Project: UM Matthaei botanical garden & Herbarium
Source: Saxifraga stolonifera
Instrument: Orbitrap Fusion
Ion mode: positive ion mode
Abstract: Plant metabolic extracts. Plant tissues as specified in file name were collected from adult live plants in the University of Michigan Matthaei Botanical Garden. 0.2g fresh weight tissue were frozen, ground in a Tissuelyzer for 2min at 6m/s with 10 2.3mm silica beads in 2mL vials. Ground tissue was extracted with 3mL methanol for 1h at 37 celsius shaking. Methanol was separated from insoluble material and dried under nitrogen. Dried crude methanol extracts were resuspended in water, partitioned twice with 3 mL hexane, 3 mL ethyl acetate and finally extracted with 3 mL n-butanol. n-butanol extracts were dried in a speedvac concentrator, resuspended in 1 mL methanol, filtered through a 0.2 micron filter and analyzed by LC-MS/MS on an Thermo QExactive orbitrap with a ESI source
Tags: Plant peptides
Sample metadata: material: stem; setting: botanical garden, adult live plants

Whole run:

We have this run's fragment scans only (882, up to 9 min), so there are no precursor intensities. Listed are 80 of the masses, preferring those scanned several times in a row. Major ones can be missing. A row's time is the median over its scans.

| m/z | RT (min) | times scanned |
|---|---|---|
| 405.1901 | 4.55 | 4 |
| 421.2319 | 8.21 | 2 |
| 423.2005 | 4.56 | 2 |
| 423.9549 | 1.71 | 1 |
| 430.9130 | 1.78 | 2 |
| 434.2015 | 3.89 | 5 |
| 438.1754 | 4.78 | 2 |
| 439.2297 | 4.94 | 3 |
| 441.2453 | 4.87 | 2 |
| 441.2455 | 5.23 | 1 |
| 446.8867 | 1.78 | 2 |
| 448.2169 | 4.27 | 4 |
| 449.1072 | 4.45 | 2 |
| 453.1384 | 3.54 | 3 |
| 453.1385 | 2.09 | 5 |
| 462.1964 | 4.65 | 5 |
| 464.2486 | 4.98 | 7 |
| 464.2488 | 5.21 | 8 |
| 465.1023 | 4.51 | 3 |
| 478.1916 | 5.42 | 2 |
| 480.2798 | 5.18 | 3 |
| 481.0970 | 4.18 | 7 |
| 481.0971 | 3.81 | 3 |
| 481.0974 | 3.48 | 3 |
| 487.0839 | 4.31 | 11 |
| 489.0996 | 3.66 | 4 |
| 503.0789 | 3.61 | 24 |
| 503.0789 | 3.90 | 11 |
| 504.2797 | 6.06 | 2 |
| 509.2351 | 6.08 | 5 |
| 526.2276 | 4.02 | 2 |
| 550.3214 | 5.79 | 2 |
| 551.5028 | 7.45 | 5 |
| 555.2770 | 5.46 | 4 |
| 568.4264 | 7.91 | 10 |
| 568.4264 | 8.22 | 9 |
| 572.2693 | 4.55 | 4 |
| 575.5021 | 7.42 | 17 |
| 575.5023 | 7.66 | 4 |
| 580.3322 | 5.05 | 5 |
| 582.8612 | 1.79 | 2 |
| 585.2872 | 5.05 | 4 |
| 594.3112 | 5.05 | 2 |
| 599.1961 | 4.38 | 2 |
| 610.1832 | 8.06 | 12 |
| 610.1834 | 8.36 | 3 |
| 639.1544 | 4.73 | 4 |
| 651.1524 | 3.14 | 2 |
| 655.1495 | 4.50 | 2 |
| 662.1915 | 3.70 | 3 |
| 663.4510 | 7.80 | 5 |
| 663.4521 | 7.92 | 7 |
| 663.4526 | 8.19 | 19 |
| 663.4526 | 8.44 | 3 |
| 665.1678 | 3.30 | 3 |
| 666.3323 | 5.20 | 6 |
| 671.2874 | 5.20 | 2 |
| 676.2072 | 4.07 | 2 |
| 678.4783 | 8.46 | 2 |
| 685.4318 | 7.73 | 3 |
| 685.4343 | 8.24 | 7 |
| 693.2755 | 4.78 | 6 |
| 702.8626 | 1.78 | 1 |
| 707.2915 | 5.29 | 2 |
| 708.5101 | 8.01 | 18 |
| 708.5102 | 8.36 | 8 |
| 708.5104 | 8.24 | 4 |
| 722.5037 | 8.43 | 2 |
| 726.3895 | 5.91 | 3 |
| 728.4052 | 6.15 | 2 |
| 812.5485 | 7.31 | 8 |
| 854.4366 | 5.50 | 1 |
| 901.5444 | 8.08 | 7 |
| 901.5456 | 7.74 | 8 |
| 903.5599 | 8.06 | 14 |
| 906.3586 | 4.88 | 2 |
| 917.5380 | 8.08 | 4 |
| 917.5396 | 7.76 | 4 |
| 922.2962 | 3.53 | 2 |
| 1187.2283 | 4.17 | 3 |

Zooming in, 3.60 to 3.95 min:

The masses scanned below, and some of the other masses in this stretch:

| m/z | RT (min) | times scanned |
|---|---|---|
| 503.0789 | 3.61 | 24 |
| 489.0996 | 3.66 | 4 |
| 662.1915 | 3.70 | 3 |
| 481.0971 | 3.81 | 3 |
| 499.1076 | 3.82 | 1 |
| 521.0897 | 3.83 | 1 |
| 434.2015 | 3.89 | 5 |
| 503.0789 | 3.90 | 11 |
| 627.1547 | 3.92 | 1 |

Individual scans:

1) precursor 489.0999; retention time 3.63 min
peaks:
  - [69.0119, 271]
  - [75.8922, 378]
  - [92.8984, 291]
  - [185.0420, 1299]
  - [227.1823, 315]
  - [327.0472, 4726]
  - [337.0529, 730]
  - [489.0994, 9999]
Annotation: Ion C21H22NaO12+, likely [M+Na]+ of C21H22O12; structure open.
Chance of each structure for C21H22O12 [M+Na]+: O=C1CC(c2cc(O)c(O)c(O)c2)Oc2cc(OC3OC(CO)C(O)C(O)C3O)cc(O)c21, p=0.13; not listed, p=0.87
Fragment ions: 489.0994 precursor; 337.0529 C13H14NaO9+ loss of C8H8O3; 327.0472 C15H12NaO7+ loss of C6H10O5; 185.0420 C6H10NaO5+

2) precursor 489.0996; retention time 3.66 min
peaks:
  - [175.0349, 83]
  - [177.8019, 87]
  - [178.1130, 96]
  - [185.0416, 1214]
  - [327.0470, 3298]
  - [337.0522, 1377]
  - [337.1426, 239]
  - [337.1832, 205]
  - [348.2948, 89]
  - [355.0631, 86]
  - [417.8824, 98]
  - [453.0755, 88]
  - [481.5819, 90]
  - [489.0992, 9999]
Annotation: Ion C21H22NaO12+, likely [M+Na]+ of C21H22O12; structure open.
Chance of each structure for C21H22O12 [M+Na]+: O=C1CC(c2cc(O)c(O)c(O)c2)Oc2cc(OC3OC(CO)C(O)C(O)C3O)cc(O)c21, p=0.13; not listed, p=0.87
Fragment ions: 489.0992 precursor; 337.0522 C13H14NaO9+ loss of C8H8O3; 327.0470 C15H12NaO7+ loss of C6H10O5; 185.0416 C6H10NaO5+

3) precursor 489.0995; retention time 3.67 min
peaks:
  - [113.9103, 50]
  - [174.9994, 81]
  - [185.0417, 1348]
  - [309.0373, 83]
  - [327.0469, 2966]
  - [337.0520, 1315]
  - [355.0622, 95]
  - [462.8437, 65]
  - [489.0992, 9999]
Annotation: Ion C21H22NaO12+, likely [M+Na]+ of C21H22O12; structure open.
Chance of each structure for C21H22O12 [M+Na]+: O=C1CC(c2cc(O)c(O)c(O)c2)Oc2cc(OC3OC(CO)C(O)C(O)C3O)cc(O)c21, p=0.13; not listed, p=0.87
Fragment ions: 489.0992 precursor; 337.0520 C13H14NaO9+ loss of C8H8O3; 327.0469 C15H12NaO7+ loss of C6H10O5; 185.0417 C6H10NaO5+

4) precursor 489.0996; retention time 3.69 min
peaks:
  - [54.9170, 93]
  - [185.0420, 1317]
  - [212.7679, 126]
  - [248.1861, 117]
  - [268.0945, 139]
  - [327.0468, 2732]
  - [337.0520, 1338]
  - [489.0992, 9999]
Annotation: Ion C21H22NaO12+, likely [M+Na]+ of C21H22O12; structure open.
Chance of each structure for C21H22O12 [M+Na]+: O=C1CC(c2cc(O)c(O)c(O)c2)Oc2cc(OC3OC(CO)C(O)C(O)C3O)cc(O)c21, p=0.13; not listed, p=0.87
Fragment ions: 489.0992 precursor; 337.0520 C13H14NaO9+ loss of C8H8O3; 327.0468 C15H12NaO7+ loss of C6H10O5; 185.0420 C6H10NaO5+

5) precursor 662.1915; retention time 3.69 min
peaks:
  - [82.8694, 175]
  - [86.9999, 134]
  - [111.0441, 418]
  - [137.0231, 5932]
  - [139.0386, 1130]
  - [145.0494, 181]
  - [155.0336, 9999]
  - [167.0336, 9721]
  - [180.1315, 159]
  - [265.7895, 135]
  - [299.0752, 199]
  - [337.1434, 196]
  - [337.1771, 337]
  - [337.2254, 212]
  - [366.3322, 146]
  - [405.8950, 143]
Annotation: Ion C27H36NO18+, likely [M+NH4]+ of C27H32O18; structure open.
Fragment ions: 167.0336 C8H7O4+; 155.0336 C7H7O4+; 139.0386 C7H7O3+; 137.0231 C7H5O3+; 111.0441 C6H7O2+

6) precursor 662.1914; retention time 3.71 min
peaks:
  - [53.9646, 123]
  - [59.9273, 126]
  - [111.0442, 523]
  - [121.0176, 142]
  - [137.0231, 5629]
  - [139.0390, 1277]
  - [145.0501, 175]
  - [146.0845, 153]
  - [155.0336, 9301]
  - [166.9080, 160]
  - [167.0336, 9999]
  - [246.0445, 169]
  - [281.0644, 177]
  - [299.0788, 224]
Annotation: Ion C27H36NO18+, likely [M+NH4]+ of C27H32O18; structure open.
Fragment ions: 167.0336 C8H7O4+; 155.0336 C7H7O4+; 139.0390 C7H7O3+; 137.0231 C7H5O3+; 111.0442 C6H7O2+

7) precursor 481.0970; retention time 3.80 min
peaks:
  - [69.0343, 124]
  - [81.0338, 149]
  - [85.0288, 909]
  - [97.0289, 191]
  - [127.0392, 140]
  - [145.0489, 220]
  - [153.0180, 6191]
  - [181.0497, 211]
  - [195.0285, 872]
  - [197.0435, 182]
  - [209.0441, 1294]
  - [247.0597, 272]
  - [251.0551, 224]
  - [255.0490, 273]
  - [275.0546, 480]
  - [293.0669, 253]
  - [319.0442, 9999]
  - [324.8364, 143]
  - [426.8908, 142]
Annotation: [M+H]+ of C21H20O13; a weak lead is 11-o-Galloylbergenin, COc1c(O)cc2c(c1O)C1OC(COC(=O)c3cc(O)c(O)c(O)c3)C(O)C(O)C1OC2=O or something close to it.
Chance of each structure for C21H20O13 [M+H]+: 11-o-Galloylbergenin, COc1c(O)cc2c(c1O)C1OC(COC(=O)c3cc(O)c(O)c(O)c3)C(O)C(O)C1OC2=O, p=0.29; O=C1C(=O)C(c2cc(O)c(O)c(OC3OC(CO)C(O)C(O)C3O)c2)Oc2cc(O)cc(O)c21, p=0.07; not listed, p=0.64
Fragment ions: 319.0442 C15H11O8+ loss of C6H10O5; 275.0546 C14H11O6+; 209.0441 C10H9O5+; 195.0285 C9H7O5+; 153.0180 C7H5O4+; 85.0288 C4H5O2+

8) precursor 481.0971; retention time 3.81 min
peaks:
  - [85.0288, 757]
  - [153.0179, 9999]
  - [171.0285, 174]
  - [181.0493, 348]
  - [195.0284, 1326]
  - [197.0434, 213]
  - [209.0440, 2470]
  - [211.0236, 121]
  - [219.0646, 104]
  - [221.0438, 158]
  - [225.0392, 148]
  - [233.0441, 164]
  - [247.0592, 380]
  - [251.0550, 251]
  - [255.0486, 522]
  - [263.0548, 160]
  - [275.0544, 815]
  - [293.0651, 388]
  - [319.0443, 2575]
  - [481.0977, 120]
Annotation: [M+H]+ of C21H20O13; a weak lead is 11-o-Galloylbergenin, COc1c(O)cc2c(c1O)C1OC(COC(=O)c3cc(O)c(O)c(O)c3)C(O)C(O)C1OC2=O or something close to it.
Chance of each structure for C21H20O13 [M+H]+: 11-o-Galloylbergenin, COc1c(O)cc2c(c1O)C1OC(COC(=O)c3cc(O)c(O)c(O)c3)C(O)C(O)C1OC2=O, p=0.29; O=C1C(=O)C(c2cc(O)c(O)c(OC3OC(CO)C(O)C(O)C3O)c2)Oc2cc(O)cc(O)c21, p=0.07; not listed, p=0.64
Fragment ions: 481.0977 precursor; 319.0443 C15H11O8+ loss of C6H10O5; 275.0544 C14H11O6+; 209.0440 C10H9O5+; 195.0284 C9H7O5+; 153.0179 C7H5O4+; 85.0288 C4H5O2+

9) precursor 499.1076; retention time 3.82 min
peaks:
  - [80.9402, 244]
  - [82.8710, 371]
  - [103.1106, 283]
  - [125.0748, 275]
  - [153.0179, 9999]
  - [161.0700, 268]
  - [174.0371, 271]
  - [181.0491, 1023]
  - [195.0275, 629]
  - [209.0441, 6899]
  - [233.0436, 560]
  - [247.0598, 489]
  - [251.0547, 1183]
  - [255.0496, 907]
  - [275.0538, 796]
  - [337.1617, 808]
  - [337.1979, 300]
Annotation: Ion C21H23O14+, likely [M+H]+ of C21H22O14; structure open.
Fragment ions: 255.0496 C11H11O7+; 251.0547 C12H11O6+; 247.0598 C13H11O5+; 233.0436 C12H9O5+; 209.0441 C10H9O5+; 181.0491 C9H9O4+; 153.0179 C7H5O4+

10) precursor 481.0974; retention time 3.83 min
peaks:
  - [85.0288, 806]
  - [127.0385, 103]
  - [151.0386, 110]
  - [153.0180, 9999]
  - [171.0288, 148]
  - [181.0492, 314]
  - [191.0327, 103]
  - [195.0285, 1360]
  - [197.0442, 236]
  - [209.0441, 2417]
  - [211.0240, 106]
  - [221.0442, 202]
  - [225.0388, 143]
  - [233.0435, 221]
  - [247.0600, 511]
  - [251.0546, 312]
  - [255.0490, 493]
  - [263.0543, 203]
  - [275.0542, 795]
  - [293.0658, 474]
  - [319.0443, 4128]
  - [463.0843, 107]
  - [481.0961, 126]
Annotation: Tentative: 11-o-Galloylbergenin (C21H20O13, [M+H]+), O=C(OCC1OC2c3c(cc(O)c(OC)c3O)C(=O)OC2C(O)C1O)c1cc(O)c(O)c(O)c1, or a close isomer.
Fragment ions: 481.0961 precursor; 319.0443 C15H11O8+ loss of C6H10O5; 293.0658 C14H13O7+ loss of C7H8O6; 275.0542 C14H11O6+; 251.0546 C12H11O6+; 209.0441 C10H9O5+; 153.0180 C7H5O4+

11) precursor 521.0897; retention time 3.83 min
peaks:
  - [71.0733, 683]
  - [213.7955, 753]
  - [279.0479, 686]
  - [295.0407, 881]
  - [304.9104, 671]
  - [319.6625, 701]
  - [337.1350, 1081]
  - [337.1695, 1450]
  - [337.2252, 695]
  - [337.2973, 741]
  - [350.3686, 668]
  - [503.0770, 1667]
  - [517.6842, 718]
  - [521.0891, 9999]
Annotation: Appears at about the same time as scan 9, and together they fit one molecule, C21H22O14, as [M+H]+ there and [M+Na]+ here. The ion is then C21H22NaO14+.

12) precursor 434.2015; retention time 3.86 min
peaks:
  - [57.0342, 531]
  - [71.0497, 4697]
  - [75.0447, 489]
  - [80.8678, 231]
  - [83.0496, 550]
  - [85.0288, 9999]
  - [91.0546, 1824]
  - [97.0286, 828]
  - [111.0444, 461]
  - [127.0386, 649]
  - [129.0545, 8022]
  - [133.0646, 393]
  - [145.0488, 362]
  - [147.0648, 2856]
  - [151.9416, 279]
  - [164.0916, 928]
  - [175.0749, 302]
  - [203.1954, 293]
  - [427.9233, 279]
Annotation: Ion C19H32NO10+, likely [M+NH4]+ of C19H28O10; structure open.
Chance of each structure for C19H28O10 [M+NH4]+: hydrangeifolin I, CC1OC(OCC2OC(OCc3ccccc3)C(O)C(O)C2O)C(O)C(O)C1O, p=0.15; CC1OC(OC2C(OCc3ccccc3)OC(CO)C(O)C2O)C(O)C(O)C1O, p=0.12; not listed, p=0.73
Fragment ions: 164.0916 C6H14NO4+; 147.0648 C6H11O4+; 129.0545 C6H9O3+; 127.0386 C6H7O3+; 111.0444 C6H7O2+; 97.0286 C5H5O2+; 91.0546 C7H7+; 85.0288 C4H5O2+; 83.0496 C5H7O+; 75.0447 C3H7O2+; 71.0497 C4H7O+; 57.0342 C3H5O+

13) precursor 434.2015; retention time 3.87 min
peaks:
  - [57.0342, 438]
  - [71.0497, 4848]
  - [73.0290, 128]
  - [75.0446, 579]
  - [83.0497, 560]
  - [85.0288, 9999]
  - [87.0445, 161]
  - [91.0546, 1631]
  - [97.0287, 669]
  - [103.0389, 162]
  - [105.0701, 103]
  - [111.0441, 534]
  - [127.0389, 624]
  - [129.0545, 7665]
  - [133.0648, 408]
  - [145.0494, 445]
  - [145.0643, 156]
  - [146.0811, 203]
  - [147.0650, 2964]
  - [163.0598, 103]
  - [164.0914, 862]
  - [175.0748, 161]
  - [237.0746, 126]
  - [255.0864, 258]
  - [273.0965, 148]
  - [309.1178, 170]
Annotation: Ion C19H32NO10+, likely [M+NH4]+ of C19H28O10; structure open.
Chance of each structure for C19H28O10 [M+NH4]+: hydrangeifolin I, CC1OC(OCC2OC(OCc3ccccc3)C(O)C(O)C2O)C(O)C(O)C1O, p=0.15; CC1OC(OC2C(OCc3ccccc3)OC(CO)C(O)C2O)C(O)C(O)C1O, p=0.12; not listed, p=0.73
Fragment ions: 164.0914 C6H14NO4+; 147.0650 C6H11O4+; 145.0494 C6H9O4+; 133.0648 C9H9O+; 129.0545 C6H9O3+; 127.0389 C6H7O3+; 111.0441 C6H7O2+; 97.0287 C5H5O2+; 91.0546 C7H7+; 85.0288 C4H5O2+; 83.0497 C5H7O+; 75.0446 C3H7O2+; 71.0497 C4H7O+; 57.0342 C3H5O+

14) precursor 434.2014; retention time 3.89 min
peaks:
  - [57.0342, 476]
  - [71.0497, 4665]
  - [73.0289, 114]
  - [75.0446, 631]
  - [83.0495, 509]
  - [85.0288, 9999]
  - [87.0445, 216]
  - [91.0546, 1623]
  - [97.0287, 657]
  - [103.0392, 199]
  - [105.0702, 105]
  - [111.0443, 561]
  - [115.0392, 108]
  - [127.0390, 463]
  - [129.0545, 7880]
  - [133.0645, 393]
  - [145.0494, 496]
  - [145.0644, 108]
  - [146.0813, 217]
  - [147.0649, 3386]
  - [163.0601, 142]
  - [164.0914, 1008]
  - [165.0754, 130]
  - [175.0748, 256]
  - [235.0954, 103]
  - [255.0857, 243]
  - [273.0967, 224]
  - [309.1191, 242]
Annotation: Ion C19H32NO10+, likely [M+NH4]+ of C19H28O10; structure open. Class: Organooxygen compounds.
Chance of each structure for C19H28O10 [M+NH4]+: hydrangeifolin I, CC1OC(OCC2OC(OCc3ccccc3)C(O)C(O)C2O)C(O)C(O)C1O, p=0.15; CC1OC(OC2C(OCc3ccccc3)OC(CO)C(O)C2O)C(O)C(O)C1O, p=0.12; not listed, p=0.73
Fragment ions: 164.0914 C6H14NO4+; 147.0649 C6H11O4+; 145.0494 C6H9O4+; 129.0545 C6H9O3+; 127.0390 C6H7O3+; 111.0443 C6H7O2+; 97.0287 C5H5O2+; 91.0546 C7H7+; 85.0288 C4H5O2+; 83.0495 C5H7O+; 75.0446 C3H7O2+; 71.0497 C4H7O+; 57.0342 C3H5O+

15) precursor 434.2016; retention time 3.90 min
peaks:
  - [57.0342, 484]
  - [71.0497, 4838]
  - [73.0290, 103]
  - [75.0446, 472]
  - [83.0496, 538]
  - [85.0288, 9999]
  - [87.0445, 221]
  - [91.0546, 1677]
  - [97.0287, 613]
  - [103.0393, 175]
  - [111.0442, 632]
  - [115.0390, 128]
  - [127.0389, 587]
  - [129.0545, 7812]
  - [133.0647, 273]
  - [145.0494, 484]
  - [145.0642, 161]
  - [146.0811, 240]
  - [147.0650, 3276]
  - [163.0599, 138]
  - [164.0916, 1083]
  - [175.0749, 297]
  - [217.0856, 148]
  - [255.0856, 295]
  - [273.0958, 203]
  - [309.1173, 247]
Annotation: Ion C19H32NO10+, likely [M+NH4]+ of C19H28O10; structure open.
Chance of each structure for C19H28O10 [M+NH4]+: hydrangeifolin I, CC1OC(OCC2OC(OCc3ccccc3)C(O)C(O)C2O)C(O)C(O)C1O, p=0.15; CC1OC(OC2C(OCc3ccccc3)OC(CO)C(O)C2O)C(O)C(O)C1O, p=0.12; not listed, p=0.73
Fragment ions: 164.0916 C6H14NO4+; 147.0650 C6H11O4+; 145.0494 C6H9O4+; 129.0545 C6H9O3+; 127.0389 C6H7O3+; 111.0442 C6H7O2+; 97.0287 C5H5O2+; 91.0546 C7H7+; 85.0288 C4H5O2+; 83.0496 C5H7O+; 75.0446 C3H7O2+; 71.0497 C4H7O+; 57.0342 C3H5O+

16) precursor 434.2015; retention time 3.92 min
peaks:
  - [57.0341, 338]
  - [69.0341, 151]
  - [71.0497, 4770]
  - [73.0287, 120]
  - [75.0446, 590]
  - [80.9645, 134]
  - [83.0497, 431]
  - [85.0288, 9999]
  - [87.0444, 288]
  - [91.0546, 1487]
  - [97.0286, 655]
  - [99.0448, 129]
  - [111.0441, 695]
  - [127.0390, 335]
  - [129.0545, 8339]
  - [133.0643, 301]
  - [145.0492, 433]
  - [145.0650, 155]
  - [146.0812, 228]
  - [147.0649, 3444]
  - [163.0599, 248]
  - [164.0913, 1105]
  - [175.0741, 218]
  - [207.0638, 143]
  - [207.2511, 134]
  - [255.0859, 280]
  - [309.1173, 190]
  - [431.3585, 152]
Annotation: Ion C19H32NO10+, likely [M+NH4]+ of C19H28O10; structure open.
Chance of each structure for C19H28O10 [M+NH4]+: hydrangeifolin I, CC1OC(OCC2OC(OCc3ccccc3)C(O)C(O)C2O)C(O)C(O)C1O, p=0.15; CC1OC(OC2C(OCc3ccccc3)OC(CO)C(O)C2O)C(O)C(O)C1O, p=0.12; not listed, p=0.73
Fragment ions: 164.0913 C6H14NO4+; 147.0649 C6H11O4+; 145.0492 C6H9O4+; 129.0545 C6H9O3+; 111.0441 C6H7O2+; 97.0286 C5H5O2+; 91.0546 C7H7+; 85.0288 C4H5O2+; 83.0497 C5H7O+; 75.0446 C3H7O2+; 71.0497 C4H7O+

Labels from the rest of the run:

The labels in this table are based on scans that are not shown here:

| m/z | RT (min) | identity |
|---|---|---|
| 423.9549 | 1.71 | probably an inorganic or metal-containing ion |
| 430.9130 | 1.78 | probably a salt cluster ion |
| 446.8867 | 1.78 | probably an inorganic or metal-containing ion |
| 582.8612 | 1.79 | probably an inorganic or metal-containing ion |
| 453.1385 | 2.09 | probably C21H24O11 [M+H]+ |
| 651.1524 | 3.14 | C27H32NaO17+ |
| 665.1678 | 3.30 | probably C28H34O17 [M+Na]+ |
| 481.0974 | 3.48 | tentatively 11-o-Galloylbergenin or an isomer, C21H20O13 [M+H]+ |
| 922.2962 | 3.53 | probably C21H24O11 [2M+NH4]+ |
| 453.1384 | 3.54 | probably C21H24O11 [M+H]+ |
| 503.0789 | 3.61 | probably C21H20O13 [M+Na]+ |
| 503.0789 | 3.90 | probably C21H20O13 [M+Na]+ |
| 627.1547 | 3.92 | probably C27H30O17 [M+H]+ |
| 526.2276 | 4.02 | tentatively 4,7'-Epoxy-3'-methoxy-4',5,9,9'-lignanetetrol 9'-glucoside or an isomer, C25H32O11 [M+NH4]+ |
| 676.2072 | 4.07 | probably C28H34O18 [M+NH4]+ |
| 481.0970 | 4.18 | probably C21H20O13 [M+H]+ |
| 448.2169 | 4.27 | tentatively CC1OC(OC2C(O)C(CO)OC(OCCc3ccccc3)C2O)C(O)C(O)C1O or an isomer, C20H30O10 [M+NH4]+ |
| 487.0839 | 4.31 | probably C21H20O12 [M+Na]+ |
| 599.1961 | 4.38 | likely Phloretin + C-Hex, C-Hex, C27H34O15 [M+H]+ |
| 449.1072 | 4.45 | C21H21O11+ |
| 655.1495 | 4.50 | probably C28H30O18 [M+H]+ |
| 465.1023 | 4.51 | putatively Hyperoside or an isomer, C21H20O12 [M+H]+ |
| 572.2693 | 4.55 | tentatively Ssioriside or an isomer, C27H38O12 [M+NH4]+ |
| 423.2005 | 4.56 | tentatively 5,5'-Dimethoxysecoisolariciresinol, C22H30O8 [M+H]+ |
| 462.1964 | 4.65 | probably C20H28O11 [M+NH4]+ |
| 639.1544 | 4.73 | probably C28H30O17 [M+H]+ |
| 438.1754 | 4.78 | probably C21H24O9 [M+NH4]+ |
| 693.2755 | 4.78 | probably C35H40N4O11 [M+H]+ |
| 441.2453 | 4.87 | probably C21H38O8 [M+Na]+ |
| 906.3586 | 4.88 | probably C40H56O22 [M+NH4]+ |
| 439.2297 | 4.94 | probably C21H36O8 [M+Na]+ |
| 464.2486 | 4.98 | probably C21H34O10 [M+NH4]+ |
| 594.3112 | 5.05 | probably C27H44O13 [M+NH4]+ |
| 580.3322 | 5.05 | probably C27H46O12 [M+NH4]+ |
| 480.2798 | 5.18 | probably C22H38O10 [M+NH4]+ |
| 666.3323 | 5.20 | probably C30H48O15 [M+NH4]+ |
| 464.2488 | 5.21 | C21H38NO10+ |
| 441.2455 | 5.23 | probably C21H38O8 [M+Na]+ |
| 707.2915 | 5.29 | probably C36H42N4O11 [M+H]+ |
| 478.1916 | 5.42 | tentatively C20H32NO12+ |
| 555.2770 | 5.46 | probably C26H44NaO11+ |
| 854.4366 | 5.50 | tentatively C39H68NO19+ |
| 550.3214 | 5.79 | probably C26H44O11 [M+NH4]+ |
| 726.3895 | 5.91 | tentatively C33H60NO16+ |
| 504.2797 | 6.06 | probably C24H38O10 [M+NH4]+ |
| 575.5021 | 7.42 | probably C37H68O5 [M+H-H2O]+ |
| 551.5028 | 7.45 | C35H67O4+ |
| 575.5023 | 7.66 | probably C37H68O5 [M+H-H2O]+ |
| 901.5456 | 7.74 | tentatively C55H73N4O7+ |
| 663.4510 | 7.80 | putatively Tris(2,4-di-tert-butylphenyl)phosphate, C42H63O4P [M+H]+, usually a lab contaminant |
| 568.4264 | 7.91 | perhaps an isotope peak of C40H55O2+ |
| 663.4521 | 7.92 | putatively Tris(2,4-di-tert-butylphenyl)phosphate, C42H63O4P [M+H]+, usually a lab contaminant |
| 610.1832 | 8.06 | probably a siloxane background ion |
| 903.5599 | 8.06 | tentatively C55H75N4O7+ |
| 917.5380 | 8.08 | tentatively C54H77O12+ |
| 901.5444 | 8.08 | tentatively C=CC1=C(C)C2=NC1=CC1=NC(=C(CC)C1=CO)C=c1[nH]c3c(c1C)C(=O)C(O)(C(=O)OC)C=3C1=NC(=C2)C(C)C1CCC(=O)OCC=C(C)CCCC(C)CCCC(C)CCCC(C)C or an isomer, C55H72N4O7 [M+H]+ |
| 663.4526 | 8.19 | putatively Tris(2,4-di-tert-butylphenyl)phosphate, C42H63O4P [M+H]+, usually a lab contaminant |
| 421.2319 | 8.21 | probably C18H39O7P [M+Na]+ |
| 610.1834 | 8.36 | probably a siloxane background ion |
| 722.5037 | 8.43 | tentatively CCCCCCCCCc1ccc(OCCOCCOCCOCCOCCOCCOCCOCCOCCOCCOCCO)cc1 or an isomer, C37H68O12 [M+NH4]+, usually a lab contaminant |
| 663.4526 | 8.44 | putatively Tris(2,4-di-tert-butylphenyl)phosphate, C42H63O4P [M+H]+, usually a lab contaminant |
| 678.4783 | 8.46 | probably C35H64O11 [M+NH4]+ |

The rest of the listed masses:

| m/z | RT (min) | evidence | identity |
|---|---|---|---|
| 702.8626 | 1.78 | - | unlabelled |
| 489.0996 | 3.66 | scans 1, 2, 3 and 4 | probably C21H22O12 [M+Na]+ |
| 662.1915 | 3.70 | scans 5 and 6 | probably C27H32O18 [M+NH4]+ |
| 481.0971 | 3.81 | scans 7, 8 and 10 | tentatively 11-o-Galloylbergenin or an isomer, C21H20O13 [M+H]+ |
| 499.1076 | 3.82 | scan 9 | probably C21H22O14 [M+H]+ |
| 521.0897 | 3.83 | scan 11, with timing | probably [M+Na]+ of the molecule that gives 499.1076 (C21H22O14) |
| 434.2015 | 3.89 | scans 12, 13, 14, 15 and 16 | probably C19H28O10 [M+NH4]+ |
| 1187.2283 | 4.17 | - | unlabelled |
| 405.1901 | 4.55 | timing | probably [M+H-H2O]+ of the molecule that gives 423.2005 (tentatively 5,5'-Dimethoxysecoisolariciresinol) |
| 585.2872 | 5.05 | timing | probably [M+Na]+ of the molecule that gives 580.3322 (C27H46O12) |
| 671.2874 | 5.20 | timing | probably [M+Na]+ of the molecule that gives 666.3323 (C30H48O15) |
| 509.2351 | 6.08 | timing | probably [M+Na]+ of the molecule that gives 504.2797 (C24H38O10) |
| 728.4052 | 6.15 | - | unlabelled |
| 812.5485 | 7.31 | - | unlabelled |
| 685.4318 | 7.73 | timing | probably [M+Na]+ of the molecule that gives 663.4510 (putatively Tris(2,4-di-tert-butylphenyl)phosphate), usually a lab contaminant |
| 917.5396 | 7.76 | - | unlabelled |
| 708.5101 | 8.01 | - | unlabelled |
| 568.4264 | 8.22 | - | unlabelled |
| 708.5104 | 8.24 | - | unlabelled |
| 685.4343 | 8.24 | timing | probably [M+Na]+ of the molecule that gives 663.4526 (putatively Tris(2,4-di-tert-butylphenyl)phosphate), usually a lab contaminant |
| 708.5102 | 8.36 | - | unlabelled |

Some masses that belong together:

- At 3.82 min, 2 masses probably come from one molecule, C21H22O14: 499.1076 [M+H]+ and 521.0897 [M+Na]+.
- At 4.56 min, 2 masses probably come from one molecule, tentatively 5,5'-Dimethoxysecoisolariciresinol (C22H30O8): 423.2005 [M+H]+ and 405.1901 [M+H-H2O]+.
- At 5.05 min, 2 masses probably come from one molecule, C27H46O12: 580.3322 [M+NH4]+ and 585.2872 [M+Na]+.
- At 5.20 min, 2 masses probably come from one molecule, C30H48O15: 666.3323 [M+NH4]+ and 671.2874 [M+Na]+.
- At 6.06 min, 2 masses probably come from one molecule, C24H38O10: 504.2797 [M+NH4]+ and 509.2351 [M+Na]+.
- At 7.80 min, 2 masses probably come from one molecule, putatively Tris(2,4-di-tert-butylphenyl)phosphate (C42H63O4P), usually a lab contaminant: 663.4510 [M+H]+ and 685.4318 [M+Na]+.
- At 8.19 min, 2 masses probably come from one molecule, putatively Tris(2,4-di-tert-butylphenyl)phosphate (C42H63O4P), usually a lab contaminant: 663.4526 [M+H]+ and 685.4343 [M+Na]+.